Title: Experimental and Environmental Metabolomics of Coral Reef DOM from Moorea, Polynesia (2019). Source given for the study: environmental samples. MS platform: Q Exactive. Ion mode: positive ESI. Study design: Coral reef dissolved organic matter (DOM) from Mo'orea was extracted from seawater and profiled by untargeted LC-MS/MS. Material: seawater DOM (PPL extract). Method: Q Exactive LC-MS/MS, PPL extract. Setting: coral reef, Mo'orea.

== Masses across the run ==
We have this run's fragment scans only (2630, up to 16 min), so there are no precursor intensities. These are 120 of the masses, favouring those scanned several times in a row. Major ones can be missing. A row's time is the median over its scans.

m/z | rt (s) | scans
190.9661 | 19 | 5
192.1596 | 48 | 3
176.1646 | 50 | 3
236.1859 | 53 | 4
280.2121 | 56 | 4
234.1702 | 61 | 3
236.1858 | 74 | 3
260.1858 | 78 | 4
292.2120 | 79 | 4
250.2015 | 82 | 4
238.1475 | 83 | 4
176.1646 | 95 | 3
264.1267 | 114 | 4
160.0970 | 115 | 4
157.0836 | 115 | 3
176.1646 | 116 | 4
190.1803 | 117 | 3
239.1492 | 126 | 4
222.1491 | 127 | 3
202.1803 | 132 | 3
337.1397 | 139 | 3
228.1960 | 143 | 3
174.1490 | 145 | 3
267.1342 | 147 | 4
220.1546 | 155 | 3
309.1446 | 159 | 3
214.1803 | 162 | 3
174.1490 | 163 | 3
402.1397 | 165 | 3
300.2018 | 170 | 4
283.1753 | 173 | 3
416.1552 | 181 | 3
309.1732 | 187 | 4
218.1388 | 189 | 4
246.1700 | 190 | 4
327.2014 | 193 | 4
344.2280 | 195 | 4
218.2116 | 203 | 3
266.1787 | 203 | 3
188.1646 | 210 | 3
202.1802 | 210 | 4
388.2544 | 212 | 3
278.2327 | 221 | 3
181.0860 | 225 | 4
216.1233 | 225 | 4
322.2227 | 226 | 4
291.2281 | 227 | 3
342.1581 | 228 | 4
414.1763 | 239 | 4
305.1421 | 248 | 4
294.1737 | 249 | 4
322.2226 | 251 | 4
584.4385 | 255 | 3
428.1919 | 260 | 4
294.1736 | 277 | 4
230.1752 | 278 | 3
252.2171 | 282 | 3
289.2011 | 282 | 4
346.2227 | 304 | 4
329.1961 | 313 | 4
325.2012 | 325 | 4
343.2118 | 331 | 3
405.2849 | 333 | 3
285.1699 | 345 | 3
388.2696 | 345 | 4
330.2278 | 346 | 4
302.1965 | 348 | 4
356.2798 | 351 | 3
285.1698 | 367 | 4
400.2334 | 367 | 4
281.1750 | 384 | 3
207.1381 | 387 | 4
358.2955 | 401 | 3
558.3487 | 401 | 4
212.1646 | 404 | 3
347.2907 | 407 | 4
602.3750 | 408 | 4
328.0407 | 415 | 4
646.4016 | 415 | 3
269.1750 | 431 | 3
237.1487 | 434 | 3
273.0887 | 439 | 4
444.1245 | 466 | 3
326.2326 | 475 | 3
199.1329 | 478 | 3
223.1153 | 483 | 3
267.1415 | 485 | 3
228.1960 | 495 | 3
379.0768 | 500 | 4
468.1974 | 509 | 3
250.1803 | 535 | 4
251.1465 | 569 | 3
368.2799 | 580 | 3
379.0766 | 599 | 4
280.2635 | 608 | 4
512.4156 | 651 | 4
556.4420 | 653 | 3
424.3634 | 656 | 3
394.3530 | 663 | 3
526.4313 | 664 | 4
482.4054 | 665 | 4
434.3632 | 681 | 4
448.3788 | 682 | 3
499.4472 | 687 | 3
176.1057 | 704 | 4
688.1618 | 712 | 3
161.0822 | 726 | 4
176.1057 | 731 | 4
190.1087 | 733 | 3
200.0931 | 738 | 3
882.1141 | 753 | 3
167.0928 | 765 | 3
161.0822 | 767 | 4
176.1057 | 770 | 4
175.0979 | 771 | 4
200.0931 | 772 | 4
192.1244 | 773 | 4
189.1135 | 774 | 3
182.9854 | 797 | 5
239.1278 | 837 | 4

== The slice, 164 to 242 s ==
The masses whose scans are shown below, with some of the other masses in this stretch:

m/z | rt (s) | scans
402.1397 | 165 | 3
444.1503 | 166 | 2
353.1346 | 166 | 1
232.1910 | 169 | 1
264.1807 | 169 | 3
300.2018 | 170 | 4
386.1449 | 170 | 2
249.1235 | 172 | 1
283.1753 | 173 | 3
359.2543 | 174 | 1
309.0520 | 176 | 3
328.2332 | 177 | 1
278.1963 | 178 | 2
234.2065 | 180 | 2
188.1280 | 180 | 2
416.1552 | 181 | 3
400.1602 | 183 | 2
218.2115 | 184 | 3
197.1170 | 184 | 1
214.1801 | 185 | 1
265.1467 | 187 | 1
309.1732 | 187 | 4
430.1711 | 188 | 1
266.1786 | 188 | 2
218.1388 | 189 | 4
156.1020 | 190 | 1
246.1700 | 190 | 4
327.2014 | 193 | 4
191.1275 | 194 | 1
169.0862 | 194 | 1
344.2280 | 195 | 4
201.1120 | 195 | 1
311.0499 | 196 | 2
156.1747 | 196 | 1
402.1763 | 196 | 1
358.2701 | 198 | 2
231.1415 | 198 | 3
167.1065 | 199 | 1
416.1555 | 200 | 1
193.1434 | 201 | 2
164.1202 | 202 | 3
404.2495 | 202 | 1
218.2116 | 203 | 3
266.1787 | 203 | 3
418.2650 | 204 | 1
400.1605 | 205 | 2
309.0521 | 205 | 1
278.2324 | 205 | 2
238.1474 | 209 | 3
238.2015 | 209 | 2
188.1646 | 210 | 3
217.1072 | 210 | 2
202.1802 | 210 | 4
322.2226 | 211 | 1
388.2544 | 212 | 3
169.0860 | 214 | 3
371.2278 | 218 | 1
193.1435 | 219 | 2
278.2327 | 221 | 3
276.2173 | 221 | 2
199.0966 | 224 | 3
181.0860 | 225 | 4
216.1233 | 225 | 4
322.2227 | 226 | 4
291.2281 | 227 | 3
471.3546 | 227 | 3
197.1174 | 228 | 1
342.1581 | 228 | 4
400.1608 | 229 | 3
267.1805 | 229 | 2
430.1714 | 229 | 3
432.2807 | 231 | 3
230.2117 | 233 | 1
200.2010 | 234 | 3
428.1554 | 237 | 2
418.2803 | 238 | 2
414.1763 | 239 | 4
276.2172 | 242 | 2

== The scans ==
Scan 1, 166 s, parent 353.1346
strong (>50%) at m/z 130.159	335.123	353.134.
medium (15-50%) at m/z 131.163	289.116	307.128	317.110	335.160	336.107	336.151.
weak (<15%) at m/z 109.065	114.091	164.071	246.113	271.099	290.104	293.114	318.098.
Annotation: Tentative composition C16H21N2O7+. Confidence 0.72.
Peak formulas, by exact mass: 109.065: C7H9O+; 114.091: C6H12NO+; 164.071: C9H10NO2+ (loss of C7H11NO5); 246.113: C14H16NO3+ (loss of C2H5NO4); 289.116: C12H19NO7+•; 293.114: C14H17N2O5+ (loss of C2H4O2); 307.128: C15H19N2O5+ (loss of CH2O2); 318.098: C16H16NO6+ (loss of H2O + NH3); 335.123: C16H19N2O6+ (loss of H2O); 336.107: C16H18NO7+ (loss of NH3); 353.134: precursor

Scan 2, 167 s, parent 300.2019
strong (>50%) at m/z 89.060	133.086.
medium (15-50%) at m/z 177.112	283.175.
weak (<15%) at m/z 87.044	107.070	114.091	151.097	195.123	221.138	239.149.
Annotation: Hexaethylene glycol, OCCOCCOCCOCCOCCOCCO; C12H26O7, [M+NH4]+. No standard was run. Confidence 0.95.
Chance of each structure for C12H26O7 [M+NH4]+: Hexaethylene glycol, OCCOCCOCCOCCOCCOCCO (95%); other (5%)
Peak formulas, by exact mass: 89.060: C4H9O2+ (piece *CCOCCO); 133.086: C6H13O3+ (piece *CCOCCOCCO); 283.175: C12H27O7+ (loss of NH3)

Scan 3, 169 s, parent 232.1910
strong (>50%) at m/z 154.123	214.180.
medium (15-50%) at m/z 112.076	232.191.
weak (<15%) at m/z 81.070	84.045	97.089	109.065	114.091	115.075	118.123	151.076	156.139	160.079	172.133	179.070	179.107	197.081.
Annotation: Ion C12H26NO3+, likely [M+H]+ of C12H25NO3; structure open. Confidence 0.98.
Peak formulas, by exact mass: 112.076: C6H10NO+; 118.123: C6H16NO+ (loss of C6H10O2); 154.123: C9H16NO+; 156.139: C9H18NO+ (loss of C3H8O2); 172.133: C9H18NO2+ (loss of C3H8O); 214.180: C12H24NO2+ (loss of H2O); 232.191: precursor

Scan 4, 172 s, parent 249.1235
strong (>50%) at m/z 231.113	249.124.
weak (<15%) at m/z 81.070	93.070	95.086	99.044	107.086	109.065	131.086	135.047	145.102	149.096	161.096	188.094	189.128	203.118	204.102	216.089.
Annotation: Ion C13H17N2O3+, likely [M+H]+ of C13H16N2O3; structure open. Confidence 0.71.
Chance of each structure for C13H16N2O3 [M+H]+: CC1=C(N2CC2)C(=O)C(CCO)=C(N2CC2)C1=O (6%); Cc1c(CO)c2c(n1C)C(=O)C=C(N(C)C)C2=O (6%); other (88%)
Peak formulas, by exact mass: 203.118: C12H15N2O+ (loss of CH2O2); 231.113: C13H15N2O2+ (loss of H2O); 249.124: precursor

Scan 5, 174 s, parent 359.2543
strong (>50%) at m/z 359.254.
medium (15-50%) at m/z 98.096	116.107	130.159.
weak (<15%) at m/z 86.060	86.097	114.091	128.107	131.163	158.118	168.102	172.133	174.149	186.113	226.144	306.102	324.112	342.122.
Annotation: Ion C18H35N2O5+, likely [M+H]+ of C18H34N2O5; structure open. Confidence 0.76.
Peak formulas, by exact mass: 86.060: C4H8NO+; 86.097: C5H12N+; 98.096: C6H12N+; 114.091: C6H12NO+; 116.107: C6H14NO+; 128.107: C7H14NO+; 130.159: C8H20N+; 158.118: C8H16NO2+; 168.102: C9H14NO2+ (loss of C9H21NO3); 172.133: C9H18NO2+ (loss of C9H17NO3); 174.149: C9H20NO2+ (loss of C9H15NO3); 186.113: C9H16NO3+ (loss of C9H19NO2); 226.144: C12H20NO3+ (loss of C6H15NO2); 359.254: precursor

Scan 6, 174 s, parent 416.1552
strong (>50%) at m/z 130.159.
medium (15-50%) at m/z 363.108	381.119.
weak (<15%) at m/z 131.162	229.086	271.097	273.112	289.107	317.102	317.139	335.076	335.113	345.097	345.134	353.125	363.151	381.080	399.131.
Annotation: The ion is C18H26NO10+. Confidence 0.99.
Peak formulas, by exact mass: 271.097: C16H15O4+; 289.107: C16H17O5+; 317.102: C17H17O6+; 335.076: C16H15O8+; 335.113: C17H19O7+; 345.097: C18H17O7+; 363.108: C18H19O8+ (loss of 2 H2O + NH3); 381.119: C18H21O9+ (loss of H2O + NH3)

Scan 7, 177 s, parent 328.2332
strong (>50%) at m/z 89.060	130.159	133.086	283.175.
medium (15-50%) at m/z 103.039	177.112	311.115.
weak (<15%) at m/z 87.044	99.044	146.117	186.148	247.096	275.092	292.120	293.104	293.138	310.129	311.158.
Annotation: The ion is C14H34NO7+. Confidence 0.95. Class: Organooxygen compounds.
Peak formulas, by exact mass: 87.044: C4H7O2+; 89.060: C4H9O2+; 99.044: C5H7O2+; 103.039: C4H7O3+; 133.086: C6H13O3+; 177.112: C8H17O4+; 283.175: C12H27O7+ (loss of C2H7N)

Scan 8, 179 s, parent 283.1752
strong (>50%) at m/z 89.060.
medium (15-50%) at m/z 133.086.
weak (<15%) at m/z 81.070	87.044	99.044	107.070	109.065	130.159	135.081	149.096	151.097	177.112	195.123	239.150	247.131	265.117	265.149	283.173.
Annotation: This mass peaks at the same time as that of scan 2, and the two masses fit one molecule, C12H26O7, as [M+NH4]+ there and [M+H]+ here. C12H26O7, seen as [M+H]+. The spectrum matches Hexaethylene glycol, OCCOCCOCCOCCOCCOCCO (MSI level 2). Compound class: Organooxygen compounds.
Peak formulas, by exact mass: 87.044: C4H7O2+; 89.060: C4H9O2+ (piece *CCOCCO); 133.086: C6H13O3+ (piece *CCOCCOCCO); 151.097: C6H15O4+ (piece *OCCOCCOCCO); 177.112: C8H17O4+ (piece *CCOCCOCCOCCO); 195.123: C8H19O5+ (piece *OCCOCCOCCOCCO); 239.150: C10H23O6+ (loss of C2H4O); 283.173: precursor

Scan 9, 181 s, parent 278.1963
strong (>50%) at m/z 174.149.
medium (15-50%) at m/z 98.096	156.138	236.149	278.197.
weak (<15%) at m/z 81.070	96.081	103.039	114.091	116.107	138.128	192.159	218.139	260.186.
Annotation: The ion is C13H28NO5+. Confidence 0.97. Class: Carboxylic acids and derivatives.
Peak formulas, by exact mass: 98.096: C6H12N+ (loss of C7H16O5); 103.039: C4H7O3+ (loss of C9H21NO2); 114.091: C6H12NO+ (loss of C7H16O4); 116.107: C6H14NO+ (loss of C7H14O4); 156.138: C9H18NO+ (loss of C4H10O4); 174.149: C9H20NO2+ (loss of C4H8O3); 218.139: C10H20NO4+ (loss of C3H8O); 236.149: C10H22NO5+ (loss of C3H6); 278.197: precursor

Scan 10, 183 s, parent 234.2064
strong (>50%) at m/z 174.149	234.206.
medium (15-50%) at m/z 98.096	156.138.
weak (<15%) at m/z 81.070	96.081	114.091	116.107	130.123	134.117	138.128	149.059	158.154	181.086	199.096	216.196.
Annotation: The ion is C12H28NO3+. Confidence 1.00. Class: Organooxygen compounds.
Peak formulas, by exact mass: 98.096: C6H12N+; 114.091: C6H12NO+; 116.107: C6H14NO+ (loss of C6H14O2); 156.138: C9H18NO+; 174.149: C9H20NO2+ (loss of C3H8O); 234.206: precursor

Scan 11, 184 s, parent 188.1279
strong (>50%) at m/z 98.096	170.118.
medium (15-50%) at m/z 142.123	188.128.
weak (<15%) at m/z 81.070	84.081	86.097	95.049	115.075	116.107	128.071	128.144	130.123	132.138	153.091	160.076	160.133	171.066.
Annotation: The ion is C9H18NO3+. Confidence 1.00.
Peak formulas, by exact mass: 95.049: C6H7O+; 98.096: C6H12N+ (loss of C3H6O3); 115.075: C6H11O2+ (loss of C3H7NO); 116.107: C6H14NO+ (loss of C3H4O2); 142.123: C8H16NO+ (loss of CH2O2); 170.118: C9H16NO2+ (loss of H2O); 188.128: precursor

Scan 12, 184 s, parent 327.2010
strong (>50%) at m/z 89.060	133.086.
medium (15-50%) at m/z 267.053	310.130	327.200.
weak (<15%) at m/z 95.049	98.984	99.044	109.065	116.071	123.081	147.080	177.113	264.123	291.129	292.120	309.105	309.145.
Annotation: Likely heptaethylene glycol, OCCOCCOCCOCCOCCOCCOCCO or a close isomer (C14H30O8, [M+H]+). Confidence 0.76.
Chance of each structure for C14H30O8 [M+H]+: heptaethylene glycol, OCCOCCOCCOCCOCCOCCOCCO (18%); other (82%)
Peak formulas, by exact mass: 89.060: C4H9O2+; 95.049: C6H7O+; 99.044: C5H7O2+; 109.065: C7H9O+; 123.081: C8H11O+; 133.086: C6H13O3+ (loss of C8H18O5); 147.080: C10H11O+; 177.113: C8H17O4+ (loss of C6H14O4); 327.200: precursor

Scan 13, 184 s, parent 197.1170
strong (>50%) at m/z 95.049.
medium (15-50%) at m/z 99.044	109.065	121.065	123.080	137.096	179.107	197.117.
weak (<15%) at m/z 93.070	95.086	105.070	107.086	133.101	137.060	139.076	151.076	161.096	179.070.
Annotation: The ion is C11H17O3+. Confidence 0.99.
Peak formulas, by exact mass: 93.070: C7H9+ (loss of C4H8O3); 95.049: C6H7O+ (loss of C5H10O2); 95.086: C7H11+ (loss of C4H6O3); 99.044: C5H7O2+ (loss of C6H10O); 105.070: C8H9+ (loss of C3H8O3); 107.086: C8H11+ (loss of C3H6O3); 109.065: C7H9O+ (loss of C4H8O2); 121.065: C8H9O+ (loss of C3H8O2); 123.080: C8H11O+ (loss of C3H6O2); 133.101: C10H13+ (loss of CH2O2 + H2O); 137.060: C8H9O2+ (loss of C3H8O); 137.096: C9H13O+ (loss of C2H4O2); 139.076: C8H11O2+ (loss of C3H6O); 151.076: C9H11O2+ (loss of C2H6O); 161.096: C11H13O+ (loss of 2 H2O); 179.107: C11H15O2+ (loss of H2O); 197.117: precursor

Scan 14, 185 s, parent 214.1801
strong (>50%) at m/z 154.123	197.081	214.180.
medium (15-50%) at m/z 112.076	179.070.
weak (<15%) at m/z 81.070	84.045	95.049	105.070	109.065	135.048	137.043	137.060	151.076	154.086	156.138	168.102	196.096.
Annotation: The ion is C12H24NO2+. Confidence 0.99.
Peak formulas, by exact mass: 81.070: C6H9+ (loss of C6H15NO2); 95.049: C6H7O+; 109.065: C7H9O+; 112.076: C6H10NO+ (loss of C6H14O); 154.123: C9H16NO+ (loss of C3H8O); 156.138: C9H18NO+ (loss of C3H6O); 214.180: precursor

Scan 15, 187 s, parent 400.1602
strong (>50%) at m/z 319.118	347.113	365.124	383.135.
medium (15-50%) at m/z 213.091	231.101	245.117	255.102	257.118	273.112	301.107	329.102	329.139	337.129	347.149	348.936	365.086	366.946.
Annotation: Ion C18H26NO9+, likely [M+NH4]+ of C18H22O9; structure open. Confidence 0.97.
Peak formulas, by exact mass: 213.091: C14H13O2+; 231.101: C14H15O3+ (loss of C4H11NO6); 245.117: C15H17O3+ (loss of C3H9NO6); 255.102: C16H15O3+; 257.118: C16H17O3+; 273.112: C16H17O4+; 301.107: C17H17O5+; 319.118: C17H19O6+; 329.102: C18H17O6+; 337.129: C17H21O7+ (loss of CH5NO2); 347.113: C18H19O7+ (loss of 2 H2O + NH3); 365.124: C18H21O8+ (loss of H2O + NH3)

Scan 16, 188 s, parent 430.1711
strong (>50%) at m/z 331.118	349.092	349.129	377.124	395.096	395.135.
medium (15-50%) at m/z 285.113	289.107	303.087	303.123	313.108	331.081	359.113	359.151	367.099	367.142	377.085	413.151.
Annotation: The ion is C19H28NO10+. Confidence 1.00.
Peak formulas, by exact mass: 285.113: C17H17O4+; 289.107: C16H17O5+; 303.087: C16H15O6+; 303.123: C17H19O5+; 313.108: C18H17O5+; 331.081: C17H15O7+; 331.118: C18H19O6+; 349.092: C17H17O8+; 349.129: C18H21O7+; 359.113: C19H19O7+; 377.124: C19H21O8+ (loss of 2 H2O + NH3); 395.135: C19H23O9+ (loss of H2O + NH3)

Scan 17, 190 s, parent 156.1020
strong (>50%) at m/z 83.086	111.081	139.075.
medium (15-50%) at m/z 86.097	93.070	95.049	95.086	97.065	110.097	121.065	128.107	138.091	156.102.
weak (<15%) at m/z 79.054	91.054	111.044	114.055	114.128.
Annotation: The ion is C8H14NO2+. Confidence 1.00.
Peak formulas, by exact mass: 79.054: C6H7+ (loss of C2H7NO2); 83.086: C6H11+ (loss of C2H3NO2); 86.097: C5H12N+ (loss of C3H2O2); 91.054: C7H7+; 93.070: C7H9+ (loss of CH5NO2); 95.049: C6H7O+ (loss of C2H7NO); 95.086: C7H11+ (loss of CH3NO2); 97.065: C6H9O+ (loss of C2H5NO); 110.097: C7H12N+ (loss of CH2O2); 111.044: C6H7O2+ (loss of C2H7N); 111.081: C7H11O+ (loss of CH3NO); 114.055: C5H8NO2+ (loss of C3H6); 121.065: C8H9O+ (loss of H2O + NH3); 128.107: C7H14NO+ (loss of CO); 138.091: C8H12NO+ (loss of H2O); 139.075: C8H11O2+ (loss of NH3); 156.102: precursor

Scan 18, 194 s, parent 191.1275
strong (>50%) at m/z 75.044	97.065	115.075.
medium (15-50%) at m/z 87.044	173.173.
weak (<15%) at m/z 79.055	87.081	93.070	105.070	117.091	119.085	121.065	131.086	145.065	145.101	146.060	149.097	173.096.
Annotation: The ion is C9H19O4+. Confidence 1.00.
Peak formulas, by exact mass: 75.044: C3H7O2+ (loss of C6H12O2); 79.055: C6H7+; 87.044: C4H7O2+ (loss of C5H12O2); 87.081: C5H11O+ (loss of C4H8O3); 97.065: C6H9O+; 105.070: C8H9+; 115.075: C6H11O2+ (loss of C3H8O2); 117.091: C6H13O2+ (loss of C3H6O2); 119.085: C9H11+

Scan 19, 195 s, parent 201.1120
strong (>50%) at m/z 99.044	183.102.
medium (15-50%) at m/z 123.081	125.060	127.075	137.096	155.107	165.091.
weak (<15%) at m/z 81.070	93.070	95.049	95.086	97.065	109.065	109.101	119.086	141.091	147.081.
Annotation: The ion is C10H17O4+. Confidence 1.00.
Peak formulas, by exact mass: 81.070: C6H9+ (loss of C4H8O4); 93.070: C7H9+ (loss of C3H8O4); 95.086: C7H11+ (loss of C3H6O4); 97.065: C6H9O+ (loss of C4H8O3); 99.044: C5H7O2+ (loss of C5H10O2); 109.065: C7H9O+ (loss of C3H8O3); 109.101: C8H13+ (loss of C2H4O4); 119.086: C9H11+; 123.081: C8H11O+ (loss of C2H6O3); 125.060: C7H9O2+ (loss of C3H8O2); 127.075: C7H11O2+ (loss of C3H6O2); 137.096: C9H13O+ (loss of CH2O2 + H2O); 141.091: C8H13O2+ (loss of C2H4O2); 147.081: C10H11O+ (loss of 3 H2O); 155.107: C9H15O2+ (loss of CH2O2); 165.091: C10H13O2+ (loss of 2 H2O); 183.102: C10H15O3+ (loss of H2O)

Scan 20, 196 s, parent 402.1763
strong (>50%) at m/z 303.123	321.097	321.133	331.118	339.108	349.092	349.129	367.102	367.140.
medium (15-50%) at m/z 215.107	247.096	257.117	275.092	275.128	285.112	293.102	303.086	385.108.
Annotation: Ion C18H28NO9+, likely [M+NH4]+ of C18H24O9; structure open. Confidence 0.97.
Peak formulas, by exact mass: 215.107: C14H15O2+; 257.117: C16H17O3+; 275.092: C15H15O5+; 275.128: C16H19O4+; 285.112: C17H17O4+; 293.102: C15H17O6+; 303.086: C16H15O6+; 303.123: C17H19O5+; 321.097: C16H17O7+; 321.133: C17H21O6+; 331.118: C18H19O6+; 339.108: C16H19O8+; 349.129: C18H21O7+ (loss of 2 H2O + NH3); 367.140: C18H23O8+ (loss of H2O + NH3)

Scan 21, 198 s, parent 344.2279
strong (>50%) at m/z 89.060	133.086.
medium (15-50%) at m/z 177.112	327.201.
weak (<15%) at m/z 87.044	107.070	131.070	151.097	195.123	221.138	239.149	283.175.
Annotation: This mass peaks at the same time as that of scan 12, and together they fit one molecule, C14H30O8, as [M+H]+ there and [M+NH4]+ here. heptaethylene glycol, OCCOCCOCCOCCOCCOCCOCCO; C14H30O8, [M+NH4]+. No standard was run. Confidence 0.96.
Chance of each structure for C14H30O8 [M+NH4]+: heptaethylene glycol, OCCOCCOCCOCCOCCOCCOCCO (96%); other (4%)
Peak formulas, by exact mass: 89.060: C4H9O2+ (piece *CCOCCO); 133.086: C6H13O3+ (piece *CCOCCOCCO); 177.112: C8H17O4+ (piece *CCOCCOCCOCCO); 327.201: C14H31O8+ (loss of NH3)

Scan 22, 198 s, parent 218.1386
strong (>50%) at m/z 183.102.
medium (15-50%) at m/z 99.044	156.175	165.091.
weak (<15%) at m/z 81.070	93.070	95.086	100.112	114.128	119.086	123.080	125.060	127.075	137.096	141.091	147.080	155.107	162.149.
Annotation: The ion is C10H20NO4+. Confidence 1.00.
Peak formulas, by exact mass: 95.086: C7H11+ (loss of C3H9NO4); 99.044: C5H7O2+ (loss of C5H13NO2); 123.080: C8H11O+; 125.060: C7H9O2+; 127.075: C7H11O2+ (loss of C3H9NO2); 137.096: C9H13O+; 141.091: C8H13O2+ (loss of C2H7NO2); 155.107: C9H15O2+ (loss of CH5NO2); 165.091: C10H13O2+ (loss of 2 H2O + NH3); 183.102: C10H15O3+ (loss of H2O + NH3)

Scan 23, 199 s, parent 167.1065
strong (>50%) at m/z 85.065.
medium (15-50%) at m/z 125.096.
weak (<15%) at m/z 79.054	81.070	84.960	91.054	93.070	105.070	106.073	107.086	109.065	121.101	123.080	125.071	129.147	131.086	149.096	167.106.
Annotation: The ion is C10H15O2+. Possibly formed in the source. Confidence 1.00.
Peak formulas, by exact mass: 85.065: C5H9O+ (loss of C5H6O); 107.086: C8H11+ (loss of C2H4O2); 109.065: C7H9O+ (loss of C3H6O); 125.096: C8H13O+ (loss of C2H2O); 131.086: C10H11+ (loss of 2 H2O); 149.096: C10H13O+ (loss of H2O); 167.106: precursor

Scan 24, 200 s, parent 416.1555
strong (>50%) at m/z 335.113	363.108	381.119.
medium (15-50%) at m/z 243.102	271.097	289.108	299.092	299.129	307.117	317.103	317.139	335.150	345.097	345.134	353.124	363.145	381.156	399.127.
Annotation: Ion C18H26NO10+, likely [M+NH4]+ of C18H22O10; structure open. Confidence 0.98.
Peak formulas, by exact mass: 243.102: C15H15O3+; 271.097: C16H15O4+; 289.108: C16H17O5+; 299.092: C17H15O5+; 307.117: C16H19O6+ (loss of C2H7NO4); 317.103: C17H17O6+; 335.113: C17H19O7+; 345.097: C18H17O7+; 353.124: C17H21O8+ (loss of CH5NO2); 363.108: C18H19O8+ (loss of 2 H2O + NH3); 381.119: C18H21O9+ (loss of H2O + NH3)

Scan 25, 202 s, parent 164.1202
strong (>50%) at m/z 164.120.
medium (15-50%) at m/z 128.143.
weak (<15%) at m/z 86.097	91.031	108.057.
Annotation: Ion C8H19ClN+, likely [M+H]+ of C8H18ClN; structure open. Confidence 0.99.
Chance of each structure for C8H18ClN [M+H]+: N-butyl-3-chlorobutan-1-amine, CCCCNCCC(C)Cl (14%); N-butyl-2-chlorobutan-1-amine, CCCCNCC(Cl)CC (4%); other (82%)
Peak formulas, by exact mass: 86.097: C5H12N+ (loss of C3H7Cl); 108.057: C4H11ClN+ (loss of C4H8); 128.143: C8H18N+ (loss of HCl); 164.120: precursor

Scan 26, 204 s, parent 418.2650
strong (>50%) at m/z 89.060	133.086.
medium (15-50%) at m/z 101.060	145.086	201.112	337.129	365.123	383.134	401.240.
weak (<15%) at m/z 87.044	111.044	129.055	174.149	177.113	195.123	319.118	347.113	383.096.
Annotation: Ion C17H40NO10+, likely [M+NH4]+ of C17H36O10; structure open. Confidence 0.97.
Peak formulas, by exact mass: 87.044: C4H7O2+; 89.060: C4H9O2+; 101.060: C5H9O2+; 111.044: C6H7O2+; 129.055: C6H9O3+; 133.086: C6H13O3+; 145.086: C7H13O3+; 174.149: C9H20NO2+; 177.113: C8H17O4+; 195.123: C8H19O5+; 201.112: C10H17O4+

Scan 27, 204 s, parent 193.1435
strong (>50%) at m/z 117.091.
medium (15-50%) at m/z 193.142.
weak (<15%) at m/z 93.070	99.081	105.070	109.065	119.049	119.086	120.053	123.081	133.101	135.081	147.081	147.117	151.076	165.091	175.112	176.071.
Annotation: Ion C9H21O4+, likely [M+H]+ of C9H20O4; structure open. Confidence 0.96. Class: Organooxygen compounds.
Peak formulas, by exact mass: 93.070: C7H9+; 99.081: C6H11O+; 105.070: C8H9+; 109.065: C7H9O+; 117.091: C6H13O2+ (loss of C3H8O2); 123.081: C8H11O+; 193.142: precursor

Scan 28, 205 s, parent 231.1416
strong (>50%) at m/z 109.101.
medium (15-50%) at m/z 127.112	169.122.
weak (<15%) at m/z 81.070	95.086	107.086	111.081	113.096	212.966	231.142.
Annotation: The ion is C12H23O2S+. Confidence 0.99.
Peak formulas, by exact mass: 81.070: C6H9+ (loss of C6H14O2S); 109.101: C8H13+ (loss of C4H10O2S); 111.081: C7H11O+ (loss of C5H12OS); 127.112: C8H15O+ (loss of C4H8OS); 169.122: C10H17O2+ (loss of C2H6S); 231.142: precursor

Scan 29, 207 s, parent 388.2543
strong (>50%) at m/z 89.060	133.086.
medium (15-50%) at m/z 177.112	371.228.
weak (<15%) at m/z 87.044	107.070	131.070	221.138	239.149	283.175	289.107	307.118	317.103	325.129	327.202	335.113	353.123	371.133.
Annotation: Octaethylene glycol, OCCOCCOCCOCCOCCOCCOCCOCCO; C16H34O9, [M+NH4]+. No standard was run. Confidence 0.91.
Chance of each structure for C16H34O9 [M+NH4]+: Octaethylene glycol, OCCOCCOCCOCCOCCOCCOCCOCCO (91%); other (9%)
Peak formulas, by exact mass: 87.044: C4H7O2+; 89.060: C4H9O2+ (piece *CCOCCO); 133.086: C6H13O3+ (piece *CCOCCOCCO); 177.112: C8H17O4+ (piece *CCOCCOCCOCCO); 371.228: C16H35O9+ (loss of NH3)

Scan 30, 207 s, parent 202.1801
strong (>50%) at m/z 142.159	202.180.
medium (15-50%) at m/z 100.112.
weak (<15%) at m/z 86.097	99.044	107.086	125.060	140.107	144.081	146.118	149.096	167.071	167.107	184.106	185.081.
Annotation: Ion C11H24NO2+, likely [M+H]+ of C11H23NO2; structure open. Confidence 0.98.
Peak formulas, by exact mass: 86.097: C5H12N+ (loss of C6H12O2); 100.112: C6H14N+ (loss of C5H10O2); 140.107: C8H14NO+; 142.159: C9H20N+ (loss of C2H4O2); 202.180: precursor

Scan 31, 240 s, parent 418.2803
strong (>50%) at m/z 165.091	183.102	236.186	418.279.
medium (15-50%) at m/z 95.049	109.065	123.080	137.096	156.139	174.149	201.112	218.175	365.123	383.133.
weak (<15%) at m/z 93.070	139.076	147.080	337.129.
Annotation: Tentative composition C21H40NO7+. This spectrum alone may not be enough to confirm it. Confidence 0.52.
Peak formulas, by exact mass: 93.070: C7H9+; 95.049: C6H7O+; 109.065: C7H9O+; 123.080: C8H11O+; 137.096: C9H13O+; 139.076: C8H11O2+; 147.080: C10H11O+; 156.139: C9H18NO+; 165.091: C10H13O2+; 174.149: C9H20NO2+; 183.102: C10H15O3+; 201.112: C10H17O4+; 218.175: C11H24NO3+; 236.186: C11H26NO4+ (loss of C10H14O3); 418.279: precursor

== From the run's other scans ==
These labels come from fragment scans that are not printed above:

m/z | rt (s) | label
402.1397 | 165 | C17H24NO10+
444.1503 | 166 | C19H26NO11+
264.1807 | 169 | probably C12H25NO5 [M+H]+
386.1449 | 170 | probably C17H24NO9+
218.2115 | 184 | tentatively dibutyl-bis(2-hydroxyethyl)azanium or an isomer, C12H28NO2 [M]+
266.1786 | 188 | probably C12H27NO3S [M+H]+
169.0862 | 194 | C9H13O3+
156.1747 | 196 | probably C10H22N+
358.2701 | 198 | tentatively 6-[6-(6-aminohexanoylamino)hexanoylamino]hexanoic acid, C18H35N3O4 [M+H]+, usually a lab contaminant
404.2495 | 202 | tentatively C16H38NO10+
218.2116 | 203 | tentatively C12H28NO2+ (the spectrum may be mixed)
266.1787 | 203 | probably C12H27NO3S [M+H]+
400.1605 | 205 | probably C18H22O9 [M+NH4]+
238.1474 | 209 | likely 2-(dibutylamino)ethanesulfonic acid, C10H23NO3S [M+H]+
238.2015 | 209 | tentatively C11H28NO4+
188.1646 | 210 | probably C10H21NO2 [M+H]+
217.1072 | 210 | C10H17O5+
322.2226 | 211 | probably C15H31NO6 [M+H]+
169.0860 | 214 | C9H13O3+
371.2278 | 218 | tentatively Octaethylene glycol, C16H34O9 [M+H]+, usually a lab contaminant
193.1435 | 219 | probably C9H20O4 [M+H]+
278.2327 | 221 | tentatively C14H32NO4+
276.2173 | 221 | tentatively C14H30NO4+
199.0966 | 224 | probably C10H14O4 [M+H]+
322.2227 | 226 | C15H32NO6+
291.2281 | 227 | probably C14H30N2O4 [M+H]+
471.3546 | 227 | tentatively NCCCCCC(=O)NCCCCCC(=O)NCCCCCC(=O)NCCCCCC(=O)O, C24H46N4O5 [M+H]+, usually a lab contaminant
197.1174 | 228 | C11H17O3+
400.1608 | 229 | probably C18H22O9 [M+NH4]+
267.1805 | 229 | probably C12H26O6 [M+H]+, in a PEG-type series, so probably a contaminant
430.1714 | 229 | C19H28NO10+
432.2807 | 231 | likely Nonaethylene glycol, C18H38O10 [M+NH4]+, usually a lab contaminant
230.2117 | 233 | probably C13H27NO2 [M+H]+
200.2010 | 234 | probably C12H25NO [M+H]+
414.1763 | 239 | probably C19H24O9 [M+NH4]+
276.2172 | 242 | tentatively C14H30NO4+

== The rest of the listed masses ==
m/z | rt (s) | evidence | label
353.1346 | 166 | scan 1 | tentatively C16H21N2O7+
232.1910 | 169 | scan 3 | probably C12H25NO3 [M+H]+
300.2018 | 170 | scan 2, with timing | probably [M+NH4]+ of the molecule that gives 283.1753 (putatively Hexaethylene glycol), usually a lab contaminant
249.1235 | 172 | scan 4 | probably C13H16N2O3 [M+H]+
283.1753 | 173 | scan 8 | putatively Hexaethylene glycol, C12H26O7 [M+H]+, usually a lab contaminant
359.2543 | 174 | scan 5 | probably C18H34N2O5 [M+H]+
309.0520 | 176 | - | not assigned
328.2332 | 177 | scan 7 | C14H34NO7+
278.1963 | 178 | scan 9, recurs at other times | C13H28NO5+ (perhaps background, or a peak's tail)
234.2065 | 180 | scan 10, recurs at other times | C12H28NO3+ (perhaps background, or a peak's tail)
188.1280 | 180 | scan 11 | C9H18NO3+
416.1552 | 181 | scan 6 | C18H26NO10+
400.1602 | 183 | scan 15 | probably C18H22O9 [M+NH4]+
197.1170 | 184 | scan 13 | C11H17O3+
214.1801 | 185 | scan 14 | C12H24NO2+
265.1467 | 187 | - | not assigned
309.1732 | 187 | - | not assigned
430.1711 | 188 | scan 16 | C19H28NO10+
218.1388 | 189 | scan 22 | C10H20NO4+
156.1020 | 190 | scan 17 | C8H14NO2+
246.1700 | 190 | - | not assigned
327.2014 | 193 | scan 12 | likely heptaethylene glycol or an isomer, C14H30O8 [M+H]+, usually a lab contaminant
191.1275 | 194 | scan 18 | C9H19O4+
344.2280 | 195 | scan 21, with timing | probably [M+NH4]+ of the molecule that gives 327.2014 (likely heptaethylene glycol or an isomer), usually a lab contaminant
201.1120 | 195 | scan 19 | C10H17O4+
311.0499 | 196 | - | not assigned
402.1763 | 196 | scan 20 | probably C18H24O9 [M+NH4]+
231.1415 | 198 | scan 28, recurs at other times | C12H23O2S+ (perhaps background, or a peak's tail)
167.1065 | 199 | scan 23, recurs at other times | C10H15O2+ (perhaps background, or a peak's tail)
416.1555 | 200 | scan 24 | probably C18H22O10 [M+NH4]+
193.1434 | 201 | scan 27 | probably C9H20O4 [M+H]+
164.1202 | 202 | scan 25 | probably C8H18ClN [M+H]+
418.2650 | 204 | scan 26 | probably C17H36O10 [M+NH4]+, in a PEG-type series, so probably a contaminant
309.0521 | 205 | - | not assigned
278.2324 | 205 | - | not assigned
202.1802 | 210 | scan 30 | probably C11H23NO2 [M+H]+
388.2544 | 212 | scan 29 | Octaethylene glycol, C16H34O9 [M+NH4]+, usually a lab contaminant
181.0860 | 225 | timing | probably [M+H-H2O]+ of the molecule that gives 199.0966 (C10H14O4)
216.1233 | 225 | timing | probably [M+NH4]+ of the molecule that gives 199.0966 (C10H14O4)
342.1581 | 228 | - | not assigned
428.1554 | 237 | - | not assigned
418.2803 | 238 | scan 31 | tentatively C21H40NO7+

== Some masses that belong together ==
- At 173 s, 2 masses probably come from one molecule, putatively Hexaethylene glycol (C12H26O7), usually a lab contaminant: 283.1753 [M+H]+ and 300.2018 [M+NH4]+.
- At 193 s, 2 masses probably come from one molecule, likely heptaethylene glycol or an isomer (C14H30O8), usually a lab contaminant: 327.2014 [M+H]+ and 344.2280 [M+NH4]+.
- At 224 s, 3 masses probably come from one molecule, C10H14O4: 199.0966 [M+H]+, 216.1233 [M+NH4]+ and 181.0860 [M+H-H2O]+.